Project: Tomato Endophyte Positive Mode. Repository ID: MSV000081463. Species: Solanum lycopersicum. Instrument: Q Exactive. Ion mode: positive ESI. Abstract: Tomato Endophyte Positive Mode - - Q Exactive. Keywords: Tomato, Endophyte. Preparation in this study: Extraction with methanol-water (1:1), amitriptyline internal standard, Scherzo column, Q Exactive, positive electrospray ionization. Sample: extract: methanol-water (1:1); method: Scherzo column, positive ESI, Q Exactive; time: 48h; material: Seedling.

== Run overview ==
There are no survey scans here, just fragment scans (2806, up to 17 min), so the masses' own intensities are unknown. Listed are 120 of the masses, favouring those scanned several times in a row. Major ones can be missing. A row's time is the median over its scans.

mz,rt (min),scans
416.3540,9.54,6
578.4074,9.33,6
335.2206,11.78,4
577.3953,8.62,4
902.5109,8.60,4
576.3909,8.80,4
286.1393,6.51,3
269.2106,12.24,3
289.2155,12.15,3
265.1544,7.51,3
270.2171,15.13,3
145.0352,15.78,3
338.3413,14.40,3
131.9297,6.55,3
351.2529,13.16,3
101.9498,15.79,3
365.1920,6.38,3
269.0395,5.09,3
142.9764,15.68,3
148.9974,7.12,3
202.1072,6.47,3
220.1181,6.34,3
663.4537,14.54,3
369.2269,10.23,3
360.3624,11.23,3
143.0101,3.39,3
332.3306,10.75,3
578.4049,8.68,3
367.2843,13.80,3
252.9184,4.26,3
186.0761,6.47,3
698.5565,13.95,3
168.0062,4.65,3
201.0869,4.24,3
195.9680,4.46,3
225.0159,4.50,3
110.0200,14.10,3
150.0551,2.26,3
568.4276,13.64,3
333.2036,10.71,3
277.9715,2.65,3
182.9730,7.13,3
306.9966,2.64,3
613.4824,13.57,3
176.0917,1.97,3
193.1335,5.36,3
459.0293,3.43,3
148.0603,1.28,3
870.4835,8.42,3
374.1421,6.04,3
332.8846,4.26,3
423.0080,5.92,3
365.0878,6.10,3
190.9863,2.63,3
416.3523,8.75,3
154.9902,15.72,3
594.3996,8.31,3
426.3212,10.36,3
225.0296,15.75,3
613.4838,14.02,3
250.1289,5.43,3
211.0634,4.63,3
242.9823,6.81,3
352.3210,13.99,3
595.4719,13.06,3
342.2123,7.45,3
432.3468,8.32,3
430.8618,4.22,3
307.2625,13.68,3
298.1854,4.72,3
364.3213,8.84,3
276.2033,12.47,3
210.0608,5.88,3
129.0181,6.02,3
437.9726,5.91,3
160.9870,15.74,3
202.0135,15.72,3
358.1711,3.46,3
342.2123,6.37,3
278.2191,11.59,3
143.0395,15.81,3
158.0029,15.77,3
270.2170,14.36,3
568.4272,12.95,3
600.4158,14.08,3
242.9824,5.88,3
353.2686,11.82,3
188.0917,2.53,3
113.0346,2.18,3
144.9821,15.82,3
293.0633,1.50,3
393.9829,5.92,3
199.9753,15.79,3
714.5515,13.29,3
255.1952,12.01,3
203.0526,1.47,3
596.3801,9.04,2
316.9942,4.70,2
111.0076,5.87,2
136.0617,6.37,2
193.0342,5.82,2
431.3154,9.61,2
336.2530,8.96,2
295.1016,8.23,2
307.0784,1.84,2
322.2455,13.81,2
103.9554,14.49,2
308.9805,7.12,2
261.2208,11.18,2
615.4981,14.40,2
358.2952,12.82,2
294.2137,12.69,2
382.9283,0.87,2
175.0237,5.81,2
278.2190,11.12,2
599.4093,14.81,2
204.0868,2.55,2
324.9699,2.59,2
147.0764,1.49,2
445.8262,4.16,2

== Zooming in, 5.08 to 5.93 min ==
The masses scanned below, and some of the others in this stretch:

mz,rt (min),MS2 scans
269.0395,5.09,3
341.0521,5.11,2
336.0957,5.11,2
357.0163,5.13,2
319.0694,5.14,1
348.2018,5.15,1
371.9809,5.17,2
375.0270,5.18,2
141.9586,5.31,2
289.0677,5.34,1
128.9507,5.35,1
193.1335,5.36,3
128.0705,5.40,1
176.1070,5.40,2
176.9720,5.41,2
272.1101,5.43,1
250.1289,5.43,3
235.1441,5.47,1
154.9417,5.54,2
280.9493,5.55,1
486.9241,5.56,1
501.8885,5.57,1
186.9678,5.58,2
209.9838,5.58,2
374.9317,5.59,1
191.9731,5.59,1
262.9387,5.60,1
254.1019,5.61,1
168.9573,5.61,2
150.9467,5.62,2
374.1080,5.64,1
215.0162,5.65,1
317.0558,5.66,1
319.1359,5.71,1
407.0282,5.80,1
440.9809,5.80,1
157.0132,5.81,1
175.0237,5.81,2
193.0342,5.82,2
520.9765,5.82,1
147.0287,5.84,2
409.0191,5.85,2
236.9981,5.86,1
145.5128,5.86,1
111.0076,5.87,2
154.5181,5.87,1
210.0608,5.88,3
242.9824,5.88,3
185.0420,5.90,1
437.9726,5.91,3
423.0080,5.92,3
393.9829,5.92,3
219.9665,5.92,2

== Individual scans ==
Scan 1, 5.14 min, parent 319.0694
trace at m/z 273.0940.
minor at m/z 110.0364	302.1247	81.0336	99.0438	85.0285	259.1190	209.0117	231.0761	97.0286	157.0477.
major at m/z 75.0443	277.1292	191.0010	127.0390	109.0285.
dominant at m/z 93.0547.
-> [M+H]+ of C9H18O10S; a weak lead is O=S(=O)(O)CC1OC(OCC(O)CO)C(O)C(O)C1O or something close to it. Confidence 0.51. Class: Glycerolipids.
Peak assignments:
m/z 209.0117 C6H9O6S+
m/z 191.0010 C6H7O5S+
m/z 127.0390 C6H7O3+
m/z 110.0364 C6H6O2+•
m/z 109.0285 C6H5O2+
m/z 99.0438 C5H7O2+
m/z 97.0286 C5H5O2+
m/z 93.0547 C3H9O3+
m/z 85.0285 C4H5O2+
m/z 81.0336 C5H5O+
m/z 75.0443 C3H7O2+

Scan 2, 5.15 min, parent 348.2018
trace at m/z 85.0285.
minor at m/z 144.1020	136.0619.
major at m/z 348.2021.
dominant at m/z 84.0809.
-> Best ion formula, uncertain: C17H26N5O3+. Another ion of the same compound would help confirm this. Confidence 0.57.
Peak assignments:
m/z 348.2021 precursor
m/z 144.1020 C7H14NO2+
m/z 136.0619 C5H6N5+
m/z 85.0285 C4H5O2+
m/z 84.0809 C5H10N+

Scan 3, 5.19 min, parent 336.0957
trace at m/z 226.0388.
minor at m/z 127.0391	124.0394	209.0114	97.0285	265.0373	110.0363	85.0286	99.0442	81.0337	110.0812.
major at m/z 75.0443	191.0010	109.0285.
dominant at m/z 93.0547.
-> Appears at about the same time as scan 1, and together they fit one molecule, C9H18O10S, as [M+H]+ there and [M+NH4]+ here. That would make the ion C9H22NO10S+.
Peak assignments:
m/z 265.0373 C9H13O7S+
m/z 226.0388 C6H12NO6S+
m/z 209.0114 C6H9O6S+
m/z 191.0010 C6H7O5S+
m/z 127.0391 C6H7O3+
m/z 110.0363 C6H6O2+•
m/z 109.0285 C6H5O2+
m/z 99.0442 C5H7O2+
m/z 97.0285 C5H5O2+
m/z 93.0547 C3H9O3+
m/z 85.0286 C4H5O2+
m/z 81.0337 C5H5O+
m/z 75.0443 C3H7O2+

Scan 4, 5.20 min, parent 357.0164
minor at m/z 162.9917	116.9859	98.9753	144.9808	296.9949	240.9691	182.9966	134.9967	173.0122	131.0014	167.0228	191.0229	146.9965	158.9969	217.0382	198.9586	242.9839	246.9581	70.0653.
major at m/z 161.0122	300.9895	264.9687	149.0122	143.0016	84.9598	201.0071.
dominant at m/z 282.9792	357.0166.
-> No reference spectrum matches. Tentative formulas, best first: C12H15NaO7PS+, score 0.09. Mass differences fit C2H4O2 to 296.9949. Small ions: 70.0653 C4H8N+.

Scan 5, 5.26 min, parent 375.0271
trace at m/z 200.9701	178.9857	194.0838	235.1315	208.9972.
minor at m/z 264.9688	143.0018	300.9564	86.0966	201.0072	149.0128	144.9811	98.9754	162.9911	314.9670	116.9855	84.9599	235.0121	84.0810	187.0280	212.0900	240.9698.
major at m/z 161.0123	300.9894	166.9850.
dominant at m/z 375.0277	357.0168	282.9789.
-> Reads as metal adduct ion. Confidence 0.81.

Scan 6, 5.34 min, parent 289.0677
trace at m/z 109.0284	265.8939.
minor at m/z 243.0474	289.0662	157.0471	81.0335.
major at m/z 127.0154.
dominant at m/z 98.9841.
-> Tentatively ethyl (2,3,4,5,6-pentahydroxycyclohexyl) hydrogen phosphate, CCOP(=O)(O)OC1C(O)C(O)C(O)C(O)C1O (C8H17O9P, [M+H]+). Confidence 0.68.
Peak assignments:
m/z 289.0662 precursor
m/z 127.0154 C2H8O4P+ (loss of C6H10O5)
m/z 109.0284 C6H5O2+
m/z 98.9841 H4O4P+ (loss of C8H14O5)
m/z 81.0335 C5H5O+
Candidates for C8H17O9P [M+H]+, with the chance of each:
ethyl (2,3,4,5,6-pentahydroxycyclohexyl) hydrogen phosphate, CCOP(=O)(O)OC1C(O)C(O)C(O)C(O)C1O (68%)
none of these (32%)

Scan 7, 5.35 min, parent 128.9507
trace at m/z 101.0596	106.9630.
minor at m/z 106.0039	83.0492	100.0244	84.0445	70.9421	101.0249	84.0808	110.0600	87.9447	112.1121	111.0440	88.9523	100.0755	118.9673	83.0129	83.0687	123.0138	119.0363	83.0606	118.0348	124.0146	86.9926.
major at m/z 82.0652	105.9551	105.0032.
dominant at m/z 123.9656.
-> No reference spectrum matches. Formula: undetermined.

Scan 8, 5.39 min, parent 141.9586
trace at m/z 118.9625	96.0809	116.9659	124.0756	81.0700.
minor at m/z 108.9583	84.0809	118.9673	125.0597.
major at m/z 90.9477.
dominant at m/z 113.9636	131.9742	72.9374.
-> Reads as inorganic or metal-containing ion. Confidence 0.80.

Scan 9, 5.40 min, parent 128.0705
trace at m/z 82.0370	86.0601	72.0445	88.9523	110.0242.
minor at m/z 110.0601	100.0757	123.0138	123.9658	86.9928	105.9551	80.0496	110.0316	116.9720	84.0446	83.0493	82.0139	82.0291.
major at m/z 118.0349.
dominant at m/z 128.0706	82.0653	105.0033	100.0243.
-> The ion is C6H10NO2+.

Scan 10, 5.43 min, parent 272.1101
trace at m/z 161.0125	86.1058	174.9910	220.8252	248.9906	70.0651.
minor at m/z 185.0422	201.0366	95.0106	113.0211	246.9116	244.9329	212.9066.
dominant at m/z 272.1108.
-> Best ion formula, uncertain: C10H19NNaO6+. Confidence 0.79.
Peak assignments:
m/z 272.1108 precursor
m/z 201.0366 C6H10NaO6+ (loss of C4H9N)
m/z 185.0422 C6H10NaO5+ (loss of C4H9NO)
m/z 113.0211 C3H6NaO3+ (loss of C7H13NO3)
m/z 95.0106 C3H4NaO2+ (loss of C7H15NO4)
m/z 70.0651 C4H8N+

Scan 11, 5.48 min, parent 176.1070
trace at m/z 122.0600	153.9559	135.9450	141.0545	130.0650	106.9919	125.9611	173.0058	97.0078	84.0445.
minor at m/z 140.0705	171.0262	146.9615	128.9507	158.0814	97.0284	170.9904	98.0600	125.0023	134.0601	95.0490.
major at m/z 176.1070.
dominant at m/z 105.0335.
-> Best ion formula, uncertain: C11H14NO+. Confidence 0.86.
Peak assignments:
m/z 176.1070 precursor
m/z 134.0601 C8H8NO+ (loss of C3H6)
m/z 130.0650 C9H8N+ (loss of C2H6O)
m/z 122.0600 C7H8NO+ (loss of C4H6)
m/z 105.0335 C7H5O+ (loss of C4H9N)
m/z 98.0600 C5H8NO+ (loss of C6H6)
m/z 95.0490 C6H7O+ (loss of C5H7N)

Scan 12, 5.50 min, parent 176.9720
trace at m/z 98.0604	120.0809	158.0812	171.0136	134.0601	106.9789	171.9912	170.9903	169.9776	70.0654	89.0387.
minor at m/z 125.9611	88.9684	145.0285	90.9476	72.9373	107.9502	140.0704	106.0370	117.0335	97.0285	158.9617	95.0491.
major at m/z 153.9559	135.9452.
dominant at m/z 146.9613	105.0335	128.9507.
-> Reads as iron adduct ion (FeC4H6N2ONa+). Confidence 0.93.

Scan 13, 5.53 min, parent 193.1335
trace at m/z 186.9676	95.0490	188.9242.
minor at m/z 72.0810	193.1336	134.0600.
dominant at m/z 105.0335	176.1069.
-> Tentatively Aminobutyl benzamide, NCCCCNC(=O)c1ccccc1 (C11H16N2O, [M+H]+). Confidence 0.68.
Peak assignments:
m/z 193.1336 precursor
m/z 176.1069 C11H14NO+ (loss of NH3)
m/z 134.0600 C8H8NO+ (loss of C3H9N)
m/z 105.0335 C7H5O+ (loss of C4H12N2)
m/z 95.0490 C6H7O+ (loss of C5H10N2)
m/z 72.0810 C4H10N+ (loss of C7H7NO)
Candidates for C11H16N2O [M+H]+, with the chance of each:
Aminobutyl benzamide, NCCCCNC(=O)c1ccccc1 (68%)
none of these (32%)

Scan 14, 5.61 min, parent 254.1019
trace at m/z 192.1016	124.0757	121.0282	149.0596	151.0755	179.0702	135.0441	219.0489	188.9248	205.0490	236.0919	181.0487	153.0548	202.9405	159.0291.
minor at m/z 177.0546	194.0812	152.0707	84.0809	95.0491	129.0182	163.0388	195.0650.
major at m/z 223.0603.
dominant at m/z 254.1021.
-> Ion C12H16NO5+, likely [M+H]+ of C12H15NO5; structure open. Confidence 0.93.
Peak assignments:
m/z 254.1021 precursor
m/z 236.0919 C12H14NO4+ (loss of H2O)
m/z 223.0603 C11H11O5+ (loss of CH5N)
m/z 205.0490 C11H9O4+
m/z 195.0650 C10H11O4+ (loss of C2H5NO)
m/z 194.0812 C10H12NO3+ (loss of C2H4O2)
m/z 192.1016 C11H14NO2+ (loss of CH2O3)
m/z 181.0487 C9H9O4+ (loss of C3H7NO)
m/z 179.0702 C10H11O3+ (loss of C2H5NO2)
m/z 177.0546 C10H9O3+ (loss of C2H7NO2)
m/z 163.0388 C9H7O3+ (loss of C3H9NO2)
m/z 152.0707 C8H10NO2+ (loss of C4H6O3)
m/z 151.0755 C9H11O2+ (loss of C3H5NO3)
m/z 149.0596 C9H9O2+ (loss of C3H7NO3)
m/z 135.0441 C8H7O2+ (loss of C4H9NO3)
m/z 129.0182 C5H5O4+ (loss of C7H11NO)
m/z 124.0757 C7H10NO+ (loss of C5H6O4)
m/z 121.0282 C7H5O2+ (loss of C5H11NO3)
m/z 95.0491 C6H7O+ (loss of C6H9NO4)
m/z 84.0809 C5H10N+ (loss of C7H6O5)

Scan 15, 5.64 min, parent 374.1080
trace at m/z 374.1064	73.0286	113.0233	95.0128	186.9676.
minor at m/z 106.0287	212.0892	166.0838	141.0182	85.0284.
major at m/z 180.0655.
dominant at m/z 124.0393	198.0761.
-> The ion is C15H20NO10+. Confidence 1.00.
Peak assignments:
m/z 374.1064 precursor
m/z 198.0761 C9H12NO4+ (loss of C6H8O6)
m/z 180.0655 C9H10NO3+ (loss of C6H10O7)
m/z 141.0182 C6H5O4+
m/z 124.0393 C6H6NO2+
m/z 106.0287 C6H4NO+
m/z 85.0284 C4H5O2+

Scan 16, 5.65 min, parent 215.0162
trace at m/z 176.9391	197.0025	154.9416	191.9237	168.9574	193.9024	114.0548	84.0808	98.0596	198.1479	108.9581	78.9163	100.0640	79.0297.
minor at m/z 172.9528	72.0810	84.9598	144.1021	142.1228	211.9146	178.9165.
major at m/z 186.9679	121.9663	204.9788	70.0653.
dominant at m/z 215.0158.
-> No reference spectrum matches. Formula: undetermined.

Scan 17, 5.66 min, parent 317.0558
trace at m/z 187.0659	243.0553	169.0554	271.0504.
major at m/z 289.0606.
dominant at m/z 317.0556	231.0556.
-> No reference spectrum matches. Tentative formulas, best first: C13H14N2NaO4S+, score 0.12; C10H13N4O6S+, score 0.11. Mass differences fit CO to 289.0606, C3H2O3 to 231.0556.

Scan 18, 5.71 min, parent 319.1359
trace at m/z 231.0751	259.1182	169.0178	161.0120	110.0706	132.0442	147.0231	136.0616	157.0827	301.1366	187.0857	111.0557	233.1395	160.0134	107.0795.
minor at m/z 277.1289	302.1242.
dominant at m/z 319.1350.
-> Ion C12H24NaO8+, likely [M+Na]+ of C12H24O8; structure open. This scan alone may not settle the call. Confidence 0.85.
Peak assignments:
m/z 319.1350 precursor
m/z 277.1289 C12H21O7+
m/z 259.1182 C12H19O6+
m/z 157.0827 C6H14NaO3+ (loss of C6H10O5)

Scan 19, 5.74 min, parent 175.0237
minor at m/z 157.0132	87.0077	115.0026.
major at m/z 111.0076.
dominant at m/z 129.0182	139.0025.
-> The ion is C6H7O6+. Confidence 1.00.
Peak assignments:
m/z 157.0132 C6H5O5+ (loss of H2O)
m/z 129.0182 C5H5O4+ (loss of CH2O2)
m/z 115.0026 C4H3O4+ (loss of C2H4O2)
m/z 111.0076 C5H3O3+ (loss of CH2O2 + H2O)
m/z 87.0077 C3H3O3+ (loss of C3H4O3)

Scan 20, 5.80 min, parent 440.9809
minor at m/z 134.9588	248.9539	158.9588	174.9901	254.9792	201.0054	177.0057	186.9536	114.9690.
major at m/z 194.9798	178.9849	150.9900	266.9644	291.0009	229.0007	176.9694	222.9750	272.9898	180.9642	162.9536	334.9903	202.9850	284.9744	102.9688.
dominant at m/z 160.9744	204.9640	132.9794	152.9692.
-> Reads as inorganic or metal-containing ion. Confidence 0.80.

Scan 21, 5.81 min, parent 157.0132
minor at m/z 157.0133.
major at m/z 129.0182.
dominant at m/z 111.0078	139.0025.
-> The ion is C6H5O5+. Confidence 1.00.
Peak assignments:
m/z 157.0133 precursor
m/z 129.0182 C5H5O4+ (loss of CO)
m/z 111.0078 C5H3O3+ (loss of CH2O2)

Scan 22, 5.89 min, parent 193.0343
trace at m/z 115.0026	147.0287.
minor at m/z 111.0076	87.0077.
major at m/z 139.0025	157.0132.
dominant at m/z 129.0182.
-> Putatively Citric acid (C6H8O7, [M+H]+): O=C(O)CC(O)(CC(=O)O)C(=O)O Stereochemistry is not determined.
Peak assignments:
m/z 157.0132 C6H5O5+ (loss of 2 H2O)
m/z 147.0287 C5H7O5+ (loss of CH2O2)
m/z 129.0182 C5H5O4+ (loss of CH2O2 + H2O)
m/z 115.0026 C4H3O4+ (loss of C2H6O3)
m/z 111.0076 C5H3O3+
m/z 87.0077 C3H3O3+ (loss of C3H6O4)

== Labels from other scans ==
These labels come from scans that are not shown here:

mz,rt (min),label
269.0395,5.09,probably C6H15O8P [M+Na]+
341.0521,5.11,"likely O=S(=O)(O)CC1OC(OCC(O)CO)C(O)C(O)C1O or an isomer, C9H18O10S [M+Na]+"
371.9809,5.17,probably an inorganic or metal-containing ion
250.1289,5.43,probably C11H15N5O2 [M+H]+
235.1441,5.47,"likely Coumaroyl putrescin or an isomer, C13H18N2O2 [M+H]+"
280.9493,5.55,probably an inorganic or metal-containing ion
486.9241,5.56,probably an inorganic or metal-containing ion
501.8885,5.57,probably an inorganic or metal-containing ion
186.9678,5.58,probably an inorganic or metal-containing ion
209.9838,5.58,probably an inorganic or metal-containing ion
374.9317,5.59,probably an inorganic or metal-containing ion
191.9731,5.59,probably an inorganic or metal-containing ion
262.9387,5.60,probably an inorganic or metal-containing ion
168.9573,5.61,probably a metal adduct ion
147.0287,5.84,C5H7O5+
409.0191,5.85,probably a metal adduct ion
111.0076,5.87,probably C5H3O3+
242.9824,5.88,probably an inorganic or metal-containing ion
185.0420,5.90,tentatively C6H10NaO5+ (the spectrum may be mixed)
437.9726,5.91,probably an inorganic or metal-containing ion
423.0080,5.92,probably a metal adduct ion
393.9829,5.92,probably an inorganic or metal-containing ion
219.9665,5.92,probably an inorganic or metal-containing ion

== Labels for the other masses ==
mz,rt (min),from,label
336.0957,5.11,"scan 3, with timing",probably [M+NH4]+ of the molecule that gives 341.0521 (likely O=S(=O)(O)CC1OC(OCC(O)CO)C(O)C(O)C1O or an isomer)
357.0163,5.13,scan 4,no label
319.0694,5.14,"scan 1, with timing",probably [M+H]+ of the molecule that gives 341.0521 (likely O=S(=O)(O)CC1OC(OCC(O)CO)C(O)C(O)C1O or an isomer)
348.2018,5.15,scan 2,tentatively C17H26N5O3+
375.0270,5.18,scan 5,probably a metal adduct ion
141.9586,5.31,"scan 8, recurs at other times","probably an inorganic or metal-containing ion (perhaps background, or a peak's tail)"
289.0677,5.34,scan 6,"tentatively ethyl (2,3,4,5,6-pentahydroxycyclohexyl) hydrogen phosphate, C8H17O9P [M+H]+"
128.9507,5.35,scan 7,no label
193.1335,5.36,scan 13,"tentatively Aminobutyl benzamide, C11H16N2O [M+H]+"
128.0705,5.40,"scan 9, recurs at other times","probably C6H10NO2+ (perhaps background, or a peak's tail)"
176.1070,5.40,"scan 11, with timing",probably [M+H-NH3]+ of the molecule that gives 193.1335 (tentatively Aminobutyl benzamide)
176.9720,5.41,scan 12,probably an iron adduct ion
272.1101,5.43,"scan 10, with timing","tentatively C10H19NNaO6+, though it may just be [M+Na]+ of the molecule that gives 250.1289 (C11H15N5O2)"
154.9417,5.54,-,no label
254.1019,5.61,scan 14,probably C12H15NO5 [M+H]+
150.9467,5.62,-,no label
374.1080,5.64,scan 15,C15H20NO10+
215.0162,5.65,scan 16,no label
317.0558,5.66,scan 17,no label
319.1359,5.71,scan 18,probably C12H24O8 [M+Na]+
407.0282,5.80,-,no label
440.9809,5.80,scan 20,probably an inorganic or metal-containing ion
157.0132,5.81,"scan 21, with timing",probably [M+H-2H2O]+ of the molecule that gives 193.0342 (putatively Citric acid)
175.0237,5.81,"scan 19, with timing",probably [M+H-H2O]+ of the molecule that gives 193.0342 (putatively Citric acid)
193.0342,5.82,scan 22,"putatively Citric acid, C6H8O7 [M+H]+"
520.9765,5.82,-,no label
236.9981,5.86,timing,probably [M+2Na-H]+ of the molecule that gives 193.0342 (putatively Citric acid)
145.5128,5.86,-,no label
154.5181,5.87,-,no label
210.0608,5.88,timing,probably [M+NH4]+ of the molecule that gives 193.0342 (putatively Citric acid)

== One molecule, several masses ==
- At 5.11 min, 3 masses probably come from one molecule, likely O=S(=O)(O)CC1OC(OCC(O)CO)C(O)C(O)C1O or an isomer (C9H18O10S): 341.0521 [M+Na]+, 319.0694 [M+H]+ and 336.0957 [M+NH4]+.
- At 5.36 min, 2 masses probably come from one molecule, tentatively Aminobutyl benzamide (C11H16N2O): 193.1335 [M+H]+ and 176.1070 [M+H-NH3]+.
- At 5.82 min, 5 masses probably come from one molecule, putatively Citric acid (C6H8O7): 193.0342 [M+H]+, 210.0608 [M+NH4]+, 175.0237 [M+H-H2O]+, 157.0132 [M+H-2H2O]+ and 236.9981 [M+2Na-H]+.